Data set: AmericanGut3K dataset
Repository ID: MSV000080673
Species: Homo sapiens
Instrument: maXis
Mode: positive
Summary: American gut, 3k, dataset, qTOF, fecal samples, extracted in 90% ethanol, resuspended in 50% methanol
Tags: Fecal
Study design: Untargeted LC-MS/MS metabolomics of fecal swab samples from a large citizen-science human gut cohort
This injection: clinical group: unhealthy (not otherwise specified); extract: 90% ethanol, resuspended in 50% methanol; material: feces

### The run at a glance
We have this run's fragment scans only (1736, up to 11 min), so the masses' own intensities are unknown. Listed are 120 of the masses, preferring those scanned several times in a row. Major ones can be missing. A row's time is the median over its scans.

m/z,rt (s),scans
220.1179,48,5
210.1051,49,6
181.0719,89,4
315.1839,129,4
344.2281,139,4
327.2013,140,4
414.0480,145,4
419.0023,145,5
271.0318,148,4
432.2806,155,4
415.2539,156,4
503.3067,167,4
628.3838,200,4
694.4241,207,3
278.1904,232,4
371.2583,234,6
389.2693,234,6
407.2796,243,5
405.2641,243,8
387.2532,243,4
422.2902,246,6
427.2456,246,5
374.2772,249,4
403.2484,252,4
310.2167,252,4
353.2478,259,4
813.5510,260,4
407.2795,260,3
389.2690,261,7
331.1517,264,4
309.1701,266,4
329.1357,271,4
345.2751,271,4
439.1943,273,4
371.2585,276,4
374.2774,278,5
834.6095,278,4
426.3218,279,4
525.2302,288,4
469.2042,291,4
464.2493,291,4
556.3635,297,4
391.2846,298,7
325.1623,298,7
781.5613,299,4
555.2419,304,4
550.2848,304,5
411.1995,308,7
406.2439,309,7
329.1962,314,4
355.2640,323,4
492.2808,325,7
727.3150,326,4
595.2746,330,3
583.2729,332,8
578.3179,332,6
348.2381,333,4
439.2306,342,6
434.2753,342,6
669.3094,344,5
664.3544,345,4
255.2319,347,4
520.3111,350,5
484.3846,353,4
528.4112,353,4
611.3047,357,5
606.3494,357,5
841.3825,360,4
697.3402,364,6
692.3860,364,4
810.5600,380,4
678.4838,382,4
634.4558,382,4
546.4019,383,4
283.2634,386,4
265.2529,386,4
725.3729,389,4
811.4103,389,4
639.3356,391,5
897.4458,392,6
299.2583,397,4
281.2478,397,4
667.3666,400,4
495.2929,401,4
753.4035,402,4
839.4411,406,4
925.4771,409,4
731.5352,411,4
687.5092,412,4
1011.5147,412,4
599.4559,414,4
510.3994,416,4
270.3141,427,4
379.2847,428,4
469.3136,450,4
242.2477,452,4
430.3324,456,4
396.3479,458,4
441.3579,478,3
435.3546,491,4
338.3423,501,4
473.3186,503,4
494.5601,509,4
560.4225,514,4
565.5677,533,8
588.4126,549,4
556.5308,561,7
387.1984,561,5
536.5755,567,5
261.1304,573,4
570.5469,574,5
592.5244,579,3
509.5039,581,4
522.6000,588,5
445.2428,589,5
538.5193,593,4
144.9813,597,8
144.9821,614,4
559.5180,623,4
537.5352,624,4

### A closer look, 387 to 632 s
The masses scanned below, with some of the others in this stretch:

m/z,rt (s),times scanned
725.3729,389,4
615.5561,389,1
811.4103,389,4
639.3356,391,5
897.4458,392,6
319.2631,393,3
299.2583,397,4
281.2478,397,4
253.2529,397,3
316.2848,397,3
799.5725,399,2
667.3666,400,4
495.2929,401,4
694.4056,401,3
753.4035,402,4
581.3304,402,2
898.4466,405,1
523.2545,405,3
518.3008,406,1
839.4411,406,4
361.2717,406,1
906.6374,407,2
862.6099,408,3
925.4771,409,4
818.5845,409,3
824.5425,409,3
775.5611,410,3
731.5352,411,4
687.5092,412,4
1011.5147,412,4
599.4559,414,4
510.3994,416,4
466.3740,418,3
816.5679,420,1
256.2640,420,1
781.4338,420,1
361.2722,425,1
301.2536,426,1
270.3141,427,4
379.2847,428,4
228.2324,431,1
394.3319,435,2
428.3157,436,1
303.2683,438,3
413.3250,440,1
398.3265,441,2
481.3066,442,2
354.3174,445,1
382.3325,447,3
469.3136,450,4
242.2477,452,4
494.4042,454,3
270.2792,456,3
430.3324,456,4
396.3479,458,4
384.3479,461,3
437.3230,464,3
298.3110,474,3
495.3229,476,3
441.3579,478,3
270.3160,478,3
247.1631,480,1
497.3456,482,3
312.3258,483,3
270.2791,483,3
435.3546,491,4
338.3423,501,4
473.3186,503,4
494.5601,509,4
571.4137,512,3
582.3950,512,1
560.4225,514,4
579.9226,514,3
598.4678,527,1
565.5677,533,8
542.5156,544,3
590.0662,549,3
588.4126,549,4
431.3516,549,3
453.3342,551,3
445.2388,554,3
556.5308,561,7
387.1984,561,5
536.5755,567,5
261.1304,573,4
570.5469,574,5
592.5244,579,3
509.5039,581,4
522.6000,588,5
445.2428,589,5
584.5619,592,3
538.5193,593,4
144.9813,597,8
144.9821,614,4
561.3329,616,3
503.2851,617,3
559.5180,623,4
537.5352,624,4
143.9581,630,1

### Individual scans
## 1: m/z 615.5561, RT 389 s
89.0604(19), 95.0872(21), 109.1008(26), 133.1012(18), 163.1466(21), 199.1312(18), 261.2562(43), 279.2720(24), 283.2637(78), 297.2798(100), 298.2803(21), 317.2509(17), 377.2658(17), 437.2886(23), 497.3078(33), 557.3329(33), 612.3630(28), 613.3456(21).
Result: Fragments with one fitting formula: 133.1012 C10H13+, 109.1008 C8H13+.

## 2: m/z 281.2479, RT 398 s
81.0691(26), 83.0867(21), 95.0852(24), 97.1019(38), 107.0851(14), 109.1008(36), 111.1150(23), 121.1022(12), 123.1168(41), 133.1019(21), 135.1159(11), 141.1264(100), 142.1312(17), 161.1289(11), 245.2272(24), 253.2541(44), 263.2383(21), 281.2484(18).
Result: The ion is C18H33O2+. A better scan would help confirm this. (p = 0.96).
Fragment ions: 81.0691 C6H9+ | 95.0852 C7H11+ | 97.1019 C7H13+ | 107.0851 C8H11+ | 109.1008 C8H13+ | 123.1168 C9H15+ | 133.1019 C10H13+ | 135.1159 C10H15+ | 141.1264 C9H17O+ | 281.2484 C18H33O2+ (precursor)

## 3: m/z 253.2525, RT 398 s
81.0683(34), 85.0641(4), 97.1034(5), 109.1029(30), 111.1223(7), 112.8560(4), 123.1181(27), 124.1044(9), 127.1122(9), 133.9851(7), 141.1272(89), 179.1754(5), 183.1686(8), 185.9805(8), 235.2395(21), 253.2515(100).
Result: The ion is C17H33O+. A better scan would help confirm this.

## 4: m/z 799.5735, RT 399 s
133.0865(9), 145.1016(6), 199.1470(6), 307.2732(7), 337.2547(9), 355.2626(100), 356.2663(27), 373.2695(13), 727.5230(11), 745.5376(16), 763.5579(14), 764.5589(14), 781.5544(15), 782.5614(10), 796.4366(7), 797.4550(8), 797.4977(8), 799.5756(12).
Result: Tentatively CC(CCC(=O)OC1CCC2(C)C(C1)CC(O)C1C2CC(O)C2(C)C(C(C)CCC(=O)O)CCC12)C1CCC2C3C(O)CC4CC(O)CCC4(C)C3CC(O)C12C (C48H78O9, [M+H]+). A better scan would help confirm this. (p = 0.62).
Fragment ions: 145.1016 C11H13+ | 199.1470 C15H19+ | 355.2626 C24H35O2+ | 745.5376 C48H73O6+ (loss of 3 H2O) | 764.5589 C48H76O7+• | 799.5756 C48H79O9+ (precursor)
Chance of each structure for C48H78O9 [M+H]+: 62% CC(CCC(=O)OC1CCC2(C)C(C1)CC(O)C1C2CC(O)C2(C)C(C(C)CCC(=O)O)CCC12)C1CCC2C3C(O)CC4CC(O)CCC4(C)C3CC(O)C12C | 38% not listed

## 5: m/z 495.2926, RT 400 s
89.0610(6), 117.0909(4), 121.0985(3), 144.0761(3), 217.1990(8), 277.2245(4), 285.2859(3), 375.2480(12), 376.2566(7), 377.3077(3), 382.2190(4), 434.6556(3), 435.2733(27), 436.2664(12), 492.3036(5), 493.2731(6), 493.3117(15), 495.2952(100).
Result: Ion formula probably C25H44NaO8+. A better scan would help confirm this.

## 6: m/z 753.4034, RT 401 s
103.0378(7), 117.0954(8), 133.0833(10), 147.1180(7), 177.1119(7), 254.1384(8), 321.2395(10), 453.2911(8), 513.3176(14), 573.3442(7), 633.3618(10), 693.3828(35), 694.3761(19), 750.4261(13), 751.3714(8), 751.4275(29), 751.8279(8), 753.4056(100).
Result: Neutral losses: C2H4O2 to 693.3828.

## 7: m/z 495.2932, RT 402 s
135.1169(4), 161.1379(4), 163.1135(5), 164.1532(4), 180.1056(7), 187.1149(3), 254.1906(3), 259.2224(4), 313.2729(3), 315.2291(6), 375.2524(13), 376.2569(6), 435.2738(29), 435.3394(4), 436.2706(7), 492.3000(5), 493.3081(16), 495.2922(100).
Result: Ion formula probably C25H44NaO8+. A better scan would help confirm this.

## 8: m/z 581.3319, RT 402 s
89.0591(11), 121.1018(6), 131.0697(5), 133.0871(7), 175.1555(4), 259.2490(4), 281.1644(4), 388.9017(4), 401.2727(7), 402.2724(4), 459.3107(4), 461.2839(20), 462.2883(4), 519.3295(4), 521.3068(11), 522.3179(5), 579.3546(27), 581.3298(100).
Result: Ion formula probably C31H49O10+. A better scan would help confirm this.

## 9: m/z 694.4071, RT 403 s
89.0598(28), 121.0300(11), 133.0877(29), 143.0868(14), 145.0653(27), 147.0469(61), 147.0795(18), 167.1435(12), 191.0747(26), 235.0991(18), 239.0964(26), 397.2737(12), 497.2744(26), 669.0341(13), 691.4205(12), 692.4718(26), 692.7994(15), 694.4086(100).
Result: Fragments with one fitting formula: 89.0598 C4H9O2+.

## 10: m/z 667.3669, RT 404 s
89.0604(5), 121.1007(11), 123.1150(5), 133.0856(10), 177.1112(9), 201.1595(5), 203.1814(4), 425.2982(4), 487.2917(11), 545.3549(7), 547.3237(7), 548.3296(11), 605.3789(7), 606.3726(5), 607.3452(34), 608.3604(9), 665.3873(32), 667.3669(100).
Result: Neutral losses: C2H4O2 to 607.3452. Fragments with one fitting formula: 133.0856 C6H13O3+, 121.1007 C9H13+.

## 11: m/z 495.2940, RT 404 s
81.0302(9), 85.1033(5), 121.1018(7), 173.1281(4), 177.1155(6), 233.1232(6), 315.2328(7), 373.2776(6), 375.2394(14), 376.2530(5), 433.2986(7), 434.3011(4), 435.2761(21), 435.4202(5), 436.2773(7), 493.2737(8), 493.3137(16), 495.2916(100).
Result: Ion formula probably C25H44NaO8+. A better scan would help confirm this.

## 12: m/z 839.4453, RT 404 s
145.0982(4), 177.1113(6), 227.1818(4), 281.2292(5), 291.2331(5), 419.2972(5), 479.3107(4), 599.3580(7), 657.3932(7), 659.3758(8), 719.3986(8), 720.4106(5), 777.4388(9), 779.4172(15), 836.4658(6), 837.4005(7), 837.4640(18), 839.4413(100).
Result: Not annotated.

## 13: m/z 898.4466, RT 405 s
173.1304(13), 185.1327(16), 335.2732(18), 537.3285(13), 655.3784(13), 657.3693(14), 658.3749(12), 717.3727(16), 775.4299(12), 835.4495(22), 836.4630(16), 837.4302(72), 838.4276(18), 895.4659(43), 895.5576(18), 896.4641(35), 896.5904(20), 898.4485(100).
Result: Ion formula probably C43H70NaO18+. What was isolated is the M+1 isotope of that ion.

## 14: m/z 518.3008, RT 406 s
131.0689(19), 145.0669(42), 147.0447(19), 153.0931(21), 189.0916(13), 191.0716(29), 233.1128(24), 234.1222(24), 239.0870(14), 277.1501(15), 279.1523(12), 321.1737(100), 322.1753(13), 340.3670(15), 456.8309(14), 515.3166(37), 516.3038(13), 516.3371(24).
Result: Not annotated.

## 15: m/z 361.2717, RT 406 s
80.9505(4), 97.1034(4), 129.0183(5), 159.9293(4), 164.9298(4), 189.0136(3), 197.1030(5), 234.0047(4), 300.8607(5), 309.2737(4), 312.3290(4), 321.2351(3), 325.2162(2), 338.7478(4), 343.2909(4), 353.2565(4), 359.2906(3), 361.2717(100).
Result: Ion formula probably C21H38NaO3+. Another ion of the same compound would help confirm this.

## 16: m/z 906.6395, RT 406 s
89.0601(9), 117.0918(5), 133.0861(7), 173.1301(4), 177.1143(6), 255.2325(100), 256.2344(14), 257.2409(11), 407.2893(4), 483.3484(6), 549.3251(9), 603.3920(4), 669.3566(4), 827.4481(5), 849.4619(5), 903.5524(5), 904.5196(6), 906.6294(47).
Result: Tentatively CCCCCCCCCCCCCC(=O)OCCOCCOCCOCCOCCOCCOCCOCCOCCOCCOCCOCCOCCOCCOCCO or a related isomer (C44H88O17, [M+NH4]+). (p = 0.69). Likely class: Fatty Acyls. A better scan would help confirm this.
Fragment ions: 89.0601 C4H9O2+ | 117.0918 C6H13O2+ | 133.0861 C6H13O3+ | 255.2325 C16H31O2+ | 906.6294 C44H92NO17+ (precursor)

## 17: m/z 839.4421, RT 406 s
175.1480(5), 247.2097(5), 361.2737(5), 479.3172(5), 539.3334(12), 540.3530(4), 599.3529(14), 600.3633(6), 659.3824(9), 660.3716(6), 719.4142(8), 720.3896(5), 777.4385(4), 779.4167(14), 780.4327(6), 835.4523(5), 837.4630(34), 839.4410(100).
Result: Ion formula probably C41H68NaO16+. A better scan would help confirm this.

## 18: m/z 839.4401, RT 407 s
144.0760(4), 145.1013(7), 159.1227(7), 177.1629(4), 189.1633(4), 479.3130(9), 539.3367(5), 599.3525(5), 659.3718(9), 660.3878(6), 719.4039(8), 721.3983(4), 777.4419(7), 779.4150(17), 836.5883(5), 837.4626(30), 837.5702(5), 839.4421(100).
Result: Ion formula probably C41H68NaO16+. A better scan would help confirm this.

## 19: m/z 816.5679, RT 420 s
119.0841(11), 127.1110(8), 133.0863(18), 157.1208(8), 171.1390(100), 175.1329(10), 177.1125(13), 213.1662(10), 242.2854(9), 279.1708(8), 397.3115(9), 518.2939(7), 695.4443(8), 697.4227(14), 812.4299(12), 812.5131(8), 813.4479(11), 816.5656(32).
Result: The ion is C40H82NO15+. A better scan would help confirm this.

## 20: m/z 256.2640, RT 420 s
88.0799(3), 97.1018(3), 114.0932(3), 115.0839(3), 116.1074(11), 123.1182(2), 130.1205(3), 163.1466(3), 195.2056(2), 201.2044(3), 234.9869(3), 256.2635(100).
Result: The ion is C16H34NO+. A better scan would help confirm this.

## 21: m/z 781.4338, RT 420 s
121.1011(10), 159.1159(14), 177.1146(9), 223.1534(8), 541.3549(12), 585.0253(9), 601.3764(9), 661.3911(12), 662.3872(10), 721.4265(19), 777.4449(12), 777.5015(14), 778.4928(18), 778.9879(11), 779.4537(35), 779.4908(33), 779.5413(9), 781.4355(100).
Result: Ion formula probably C39H66NaO14+. A better scan would help confirm this.

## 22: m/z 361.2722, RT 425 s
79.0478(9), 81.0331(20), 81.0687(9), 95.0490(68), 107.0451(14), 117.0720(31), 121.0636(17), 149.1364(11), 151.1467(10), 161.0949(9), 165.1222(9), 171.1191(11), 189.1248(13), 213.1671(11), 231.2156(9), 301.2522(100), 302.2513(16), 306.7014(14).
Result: Ion formula probably C21H38NaO3+. Another ion of the same compound would help confirm this. (p = 0.56).
Fragment ions: 81.0331 C5H5O+ | 95.0490 C6H7O+ | 189.1248 C11H18NaO+ | 301.2522 C21H33O+

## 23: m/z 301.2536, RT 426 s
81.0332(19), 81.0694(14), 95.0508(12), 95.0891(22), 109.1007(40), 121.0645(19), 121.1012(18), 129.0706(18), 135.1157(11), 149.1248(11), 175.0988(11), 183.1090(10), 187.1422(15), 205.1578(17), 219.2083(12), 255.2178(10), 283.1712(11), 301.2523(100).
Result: The ion is C21H33O+. A better scan would help confirm this.

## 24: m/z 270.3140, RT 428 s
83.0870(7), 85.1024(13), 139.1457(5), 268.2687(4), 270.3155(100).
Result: Ion formula probably C18H40N+.

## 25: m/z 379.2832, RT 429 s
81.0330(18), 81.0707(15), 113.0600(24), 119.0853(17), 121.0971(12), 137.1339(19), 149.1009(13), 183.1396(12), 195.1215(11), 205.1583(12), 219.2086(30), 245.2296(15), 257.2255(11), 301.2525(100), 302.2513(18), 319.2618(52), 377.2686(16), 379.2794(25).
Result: Likely formula C23H38O4 ([M+H]+, ion C23H39O4+).

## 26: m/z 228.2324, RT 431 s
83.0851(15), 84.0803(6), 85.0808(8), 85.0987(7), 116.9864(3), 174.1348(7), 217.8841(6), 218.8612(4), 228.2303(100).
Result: Fragments with one fitting formula: 84.0803 C5H10N+, 83.0851 C6H11+.

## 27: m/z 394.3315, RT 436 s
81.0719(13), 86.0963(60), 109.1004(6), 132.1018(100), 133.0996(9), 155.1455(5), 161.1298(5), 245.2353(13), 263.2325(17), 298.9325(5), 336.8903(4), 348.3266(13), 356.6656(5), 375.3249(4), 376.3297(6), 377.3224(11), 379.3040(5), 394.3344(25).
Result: Likely formula C24H43NO3 ([M+H]+, ion C24H44NO3+). (p = 0.82). Likely class: Carboxylic acids and derivatives. A better scan would help confirm this.
Fragment ions: 86.0963 C5H12N+ | 109.1004 C8H13+ | 132.1018 C6H14NO2+ | 348.3266 C23H42NO+ (loss of CH2O2) | 394.3344 C24H44NO3+ (precursor)

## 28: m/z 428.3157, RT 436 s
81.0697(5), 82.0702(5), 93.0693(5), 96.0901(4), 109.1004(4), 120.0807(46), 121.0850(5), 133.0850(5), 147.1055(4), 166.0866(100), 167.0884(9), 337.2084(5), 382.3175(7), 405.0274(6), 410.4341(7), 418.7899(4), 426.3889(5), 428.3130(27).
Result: Likely formula C27H41NO3 ([M+H]+, ion C27H42NO3+). (p = 0.76). Likely class: Carboxylic acids and derivatives. A better scan would help confirm this.
Fragment ions: 81.0697 C6H9+ | 93.0693 C7H9+ | 109.1004 C8H13+ | 120.0807 C8H10N+ | 166.0866 C9H12NO2+ | 428.3130 C27H42NO3+ (precursor)

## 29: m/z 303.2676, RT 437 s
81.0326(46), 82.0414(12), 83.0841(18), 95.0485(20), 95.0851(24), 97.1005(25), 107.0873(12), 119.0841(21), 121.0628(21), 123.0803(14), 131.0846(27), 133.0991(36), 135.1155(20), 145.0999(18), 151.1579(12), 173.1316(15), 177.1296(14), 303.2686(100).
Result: The ion is C21H35O+. A better scan would help confirm this.

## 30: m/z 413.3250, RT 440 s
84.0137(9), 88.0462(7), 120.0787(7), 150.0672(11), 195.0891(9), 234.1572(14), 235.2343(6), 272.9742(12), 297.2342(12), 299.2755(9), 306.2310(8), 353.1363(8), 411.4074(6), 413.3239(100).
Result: Ion formula probably C24H45O5+. A better scan would help confirm this.

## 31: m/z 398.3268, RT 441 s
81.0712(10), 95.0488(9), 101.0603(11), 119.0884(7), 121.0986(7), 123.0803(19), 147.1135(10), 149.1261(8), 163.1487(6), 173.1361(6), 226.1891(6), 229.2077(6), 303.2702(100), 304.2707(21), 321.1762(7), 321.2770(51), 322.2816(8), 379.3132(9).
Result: The ion is C23H44NO4+. A better scan would help confirm this.

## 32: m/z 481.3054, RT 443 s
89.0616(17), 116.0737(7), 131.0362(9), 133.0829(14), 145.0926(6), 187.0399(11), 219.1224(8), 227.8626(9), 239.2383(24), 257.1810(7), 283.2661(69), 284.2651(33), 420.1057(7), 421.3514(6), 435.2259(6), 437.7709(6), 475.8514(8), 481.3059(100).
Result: Ion formula probably C27H42N2NaO4+. Another ion of the same compound would help confirm this.

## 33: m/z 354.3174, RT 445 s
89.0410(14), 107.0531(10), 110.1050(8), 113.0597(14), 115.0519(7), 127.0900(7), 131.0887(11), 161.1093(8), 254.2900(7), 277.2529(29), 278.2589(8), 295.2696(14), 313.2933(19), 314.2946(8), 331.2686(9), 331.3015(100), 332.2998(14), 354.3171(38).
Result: Fragments with one fitting formula: 113.0597 C6H9O2+.

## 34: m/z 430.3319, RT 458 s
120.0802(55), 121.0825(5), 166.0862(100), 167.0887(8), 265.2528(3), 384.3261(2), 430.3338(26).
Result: Likely formula C27H43NO3 ([M+H]+, ion C27H44NO3+). (p = 0.98). Likely class: Carboxylic acids and derivatives.
Fragment ions: 120.0802 C8H10N+ | 166.0862 C9H12NO2+ | 430.3338 C27H44NO3+ (precursor)

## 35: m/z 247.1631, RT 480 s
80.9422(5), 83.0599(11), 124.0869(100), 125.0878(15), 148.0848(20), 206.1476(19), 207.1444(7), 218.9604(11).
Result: The ion at 124.0869 would be the monomer if this is a proton-bound dimer. Fragments with one fitting formula: 124.0869 C6H10N3+, 83.0599 C4H7N2+.

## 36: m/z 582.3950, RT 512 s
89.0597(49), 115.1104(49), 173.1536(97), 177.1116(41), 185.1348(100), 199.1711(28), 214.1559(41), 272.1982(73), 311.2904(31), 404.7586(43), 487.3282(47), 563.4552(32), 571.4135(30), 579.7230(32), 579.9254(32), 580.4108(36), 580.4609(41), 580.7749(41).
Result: Fragments with one fitting formula: 173.1536 C10H21O2+, 89.0597 C4H9O2+.

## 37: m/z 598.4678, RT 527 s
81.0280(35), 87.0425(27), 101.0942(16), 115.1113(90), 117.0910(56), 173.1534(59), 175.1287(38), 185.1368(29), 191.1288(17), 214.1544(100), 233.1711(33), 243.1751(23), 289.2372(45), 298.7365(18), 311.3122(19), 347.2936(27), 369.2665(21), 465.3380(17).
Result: Fragments with one fitting formula: 173.1534 C10H21O2+, 117.0910 C6H13O2+, 115.1113 C7H15O+.

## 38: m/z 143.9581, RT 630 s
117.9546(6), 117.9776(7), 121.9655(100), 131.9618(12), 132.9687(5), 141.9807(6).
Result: Reads as inorganic or metal-containing ion. (p = 0.80)

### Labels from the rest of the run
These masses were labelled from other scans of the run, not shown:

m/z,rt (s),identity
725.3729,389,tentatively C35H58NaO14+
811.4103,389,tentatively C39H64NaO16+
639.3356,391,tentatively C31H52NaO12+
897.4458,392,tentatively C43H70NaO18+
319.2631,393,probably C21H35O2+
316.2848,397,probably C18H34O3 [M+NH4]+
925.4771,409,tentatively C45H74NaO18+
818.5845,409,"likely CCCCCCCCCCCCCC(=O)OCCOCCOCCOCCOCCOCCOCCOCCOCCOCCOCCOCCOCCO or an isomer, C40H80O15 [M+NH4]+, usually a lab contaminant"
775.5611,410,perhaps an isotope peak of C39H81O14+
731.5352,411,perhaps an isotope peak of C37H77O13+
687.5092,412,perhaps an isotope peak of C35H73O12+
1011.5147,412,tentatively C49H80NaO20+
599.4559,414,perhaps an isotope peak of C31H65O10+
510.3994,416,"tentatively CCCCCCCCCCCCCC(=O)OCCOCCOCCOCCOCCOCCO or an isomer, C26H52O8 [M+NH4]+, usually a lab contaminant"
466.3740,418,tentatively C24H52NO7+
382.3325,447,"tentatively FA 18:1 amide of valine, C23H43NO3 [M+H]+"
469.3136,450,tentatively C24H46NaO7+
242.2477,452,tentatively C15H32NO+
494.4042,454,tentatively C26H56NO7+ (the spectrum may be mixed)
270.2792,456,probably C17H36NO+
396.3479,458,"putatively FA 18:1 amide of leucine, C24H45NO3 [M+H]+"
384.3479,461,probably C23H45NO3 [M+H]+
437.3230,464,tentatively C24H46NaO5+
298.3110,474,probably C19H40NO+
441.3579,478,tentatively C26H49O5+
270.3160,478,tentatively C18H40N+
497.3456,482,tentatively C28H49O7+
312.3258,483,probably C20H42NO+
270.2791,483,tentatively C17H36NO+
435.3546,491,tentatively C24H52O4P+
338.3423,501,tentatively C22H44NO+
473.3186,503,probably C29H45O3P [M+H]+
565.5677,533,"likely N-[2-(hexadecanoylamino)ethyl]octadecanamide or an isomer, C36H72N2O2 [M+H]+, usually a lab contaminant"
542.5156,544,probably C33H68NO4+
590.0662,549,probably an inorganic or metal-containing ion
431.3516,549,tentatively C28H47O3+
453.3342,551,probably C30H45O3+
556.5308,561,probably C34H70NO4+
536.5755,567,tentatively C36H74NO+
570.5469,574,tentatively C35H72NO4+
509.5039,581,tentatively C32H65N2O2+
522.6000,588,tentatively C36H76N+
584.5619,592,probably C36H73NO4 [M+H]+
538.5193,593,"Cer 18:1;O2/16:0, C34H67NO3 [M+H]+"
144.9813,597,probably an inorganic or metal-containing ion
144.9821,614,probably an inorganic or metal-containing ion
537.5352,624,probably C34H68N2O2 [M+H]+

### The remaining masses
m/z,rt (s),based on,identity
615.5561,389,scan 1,unknown
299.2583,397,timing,probably [M+H]+ of the molecule that gives 316.2848 (C18H34O3)
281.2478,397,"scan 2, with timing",probably [M+H-H2O]+ of the molecule that gives 316.2848 (C18H34O3)
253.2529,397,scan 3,probably C17H33O+
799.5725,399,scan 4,"tentatively CC(CCC(=O)OC1CCC2(C)C(C1)CC(O)C1C2CC(O)C2(C)C(C(C)CCC(=O)O)CCC12)C1CCC2C3C(O)CC4CC(O)CCC4(C)C3CC(O)C12C, C48H78O9 [M+H]+"
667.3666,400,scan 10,unknown
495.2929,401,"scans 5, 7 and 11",tentatively C25H44NaO8+
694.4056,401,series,"likely an ethoxylated polymer, in a series 44.026 Da apart in neutral mass"
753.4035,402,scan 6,unknown
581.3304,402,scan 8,tentatively C31H49O10+
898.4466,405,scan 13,perhaps an isotope peak of C43H70NaO18+
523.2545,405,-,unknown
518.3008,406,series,"likely an ethoxylated polymer, in a series 44.026 Da apart in neutral mass"
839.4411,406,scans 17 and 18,tentatively C41H68NaO16+
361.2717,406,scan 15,tentatively C21H38NaO3+
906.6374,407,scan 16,"tentatively CCCCCCCCCCCCCC(=O)OCCOCCOCCOCCOCCOCCOCCOCCOCCOCCOCCOCCOCCOCCOCCO or an isomer, C44H88O17 [M+NH4]+, usually a lab contaminant"
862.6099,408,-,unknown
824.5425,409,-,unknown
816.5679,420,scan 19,probably C40H82NO15+
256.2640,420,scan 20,probably C16H34NO+
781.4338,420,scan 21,tentatively C39H66NaO14+
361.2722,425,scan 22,tentatively C21H38NaO3+
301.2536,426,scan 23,probably C21H33O+
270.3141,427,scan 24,tentatively C18H40N+
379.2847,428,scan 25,probably C23H38O4 [M+H]+
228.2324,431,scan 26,unknown
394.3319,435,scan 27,probably C24H43NO3 [M+H]+
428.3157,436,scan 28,probably C27H41NO3 [M+H]+
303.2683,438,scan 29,probably C21H35O+
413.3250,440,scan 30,tentatively C24H45O5+
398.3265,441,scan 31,probably C23H44NO4+
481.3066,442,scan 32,tentatively C27H42N2NaO4+
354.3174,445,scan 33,unknown
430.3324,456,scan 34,probably C27H43NO3 [M+H]+
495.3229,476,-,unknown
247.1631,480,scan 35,unknown
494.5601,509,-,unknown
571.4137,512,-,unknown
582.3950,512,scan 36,unknown
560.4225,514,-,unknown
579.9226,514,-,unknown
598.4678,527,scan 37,unknown
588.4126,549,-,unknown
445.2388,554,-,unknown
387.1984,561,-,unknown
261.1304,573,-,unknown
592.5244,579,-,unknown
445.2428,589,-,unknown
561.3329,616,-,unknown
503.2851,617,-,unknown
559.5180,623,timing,probably [M+Na]+ of the molecule that gives 537.5352 (C34H68N2O2)
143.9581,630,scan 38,probably an inorganic or metal-containing ion

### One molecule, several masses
- At 397 s, 3 masses probably come from one molecule, C18H34O3: 316.2848 [M+NH4]+, 299.2583 [M+H]+ and 281.2478 [M+H-H2O]+.
- At 624 s, 2 masses probably come from one molecule, C34H68N2O2: 537.5352 [M+H]+ and 559.5180 [M+Na]+.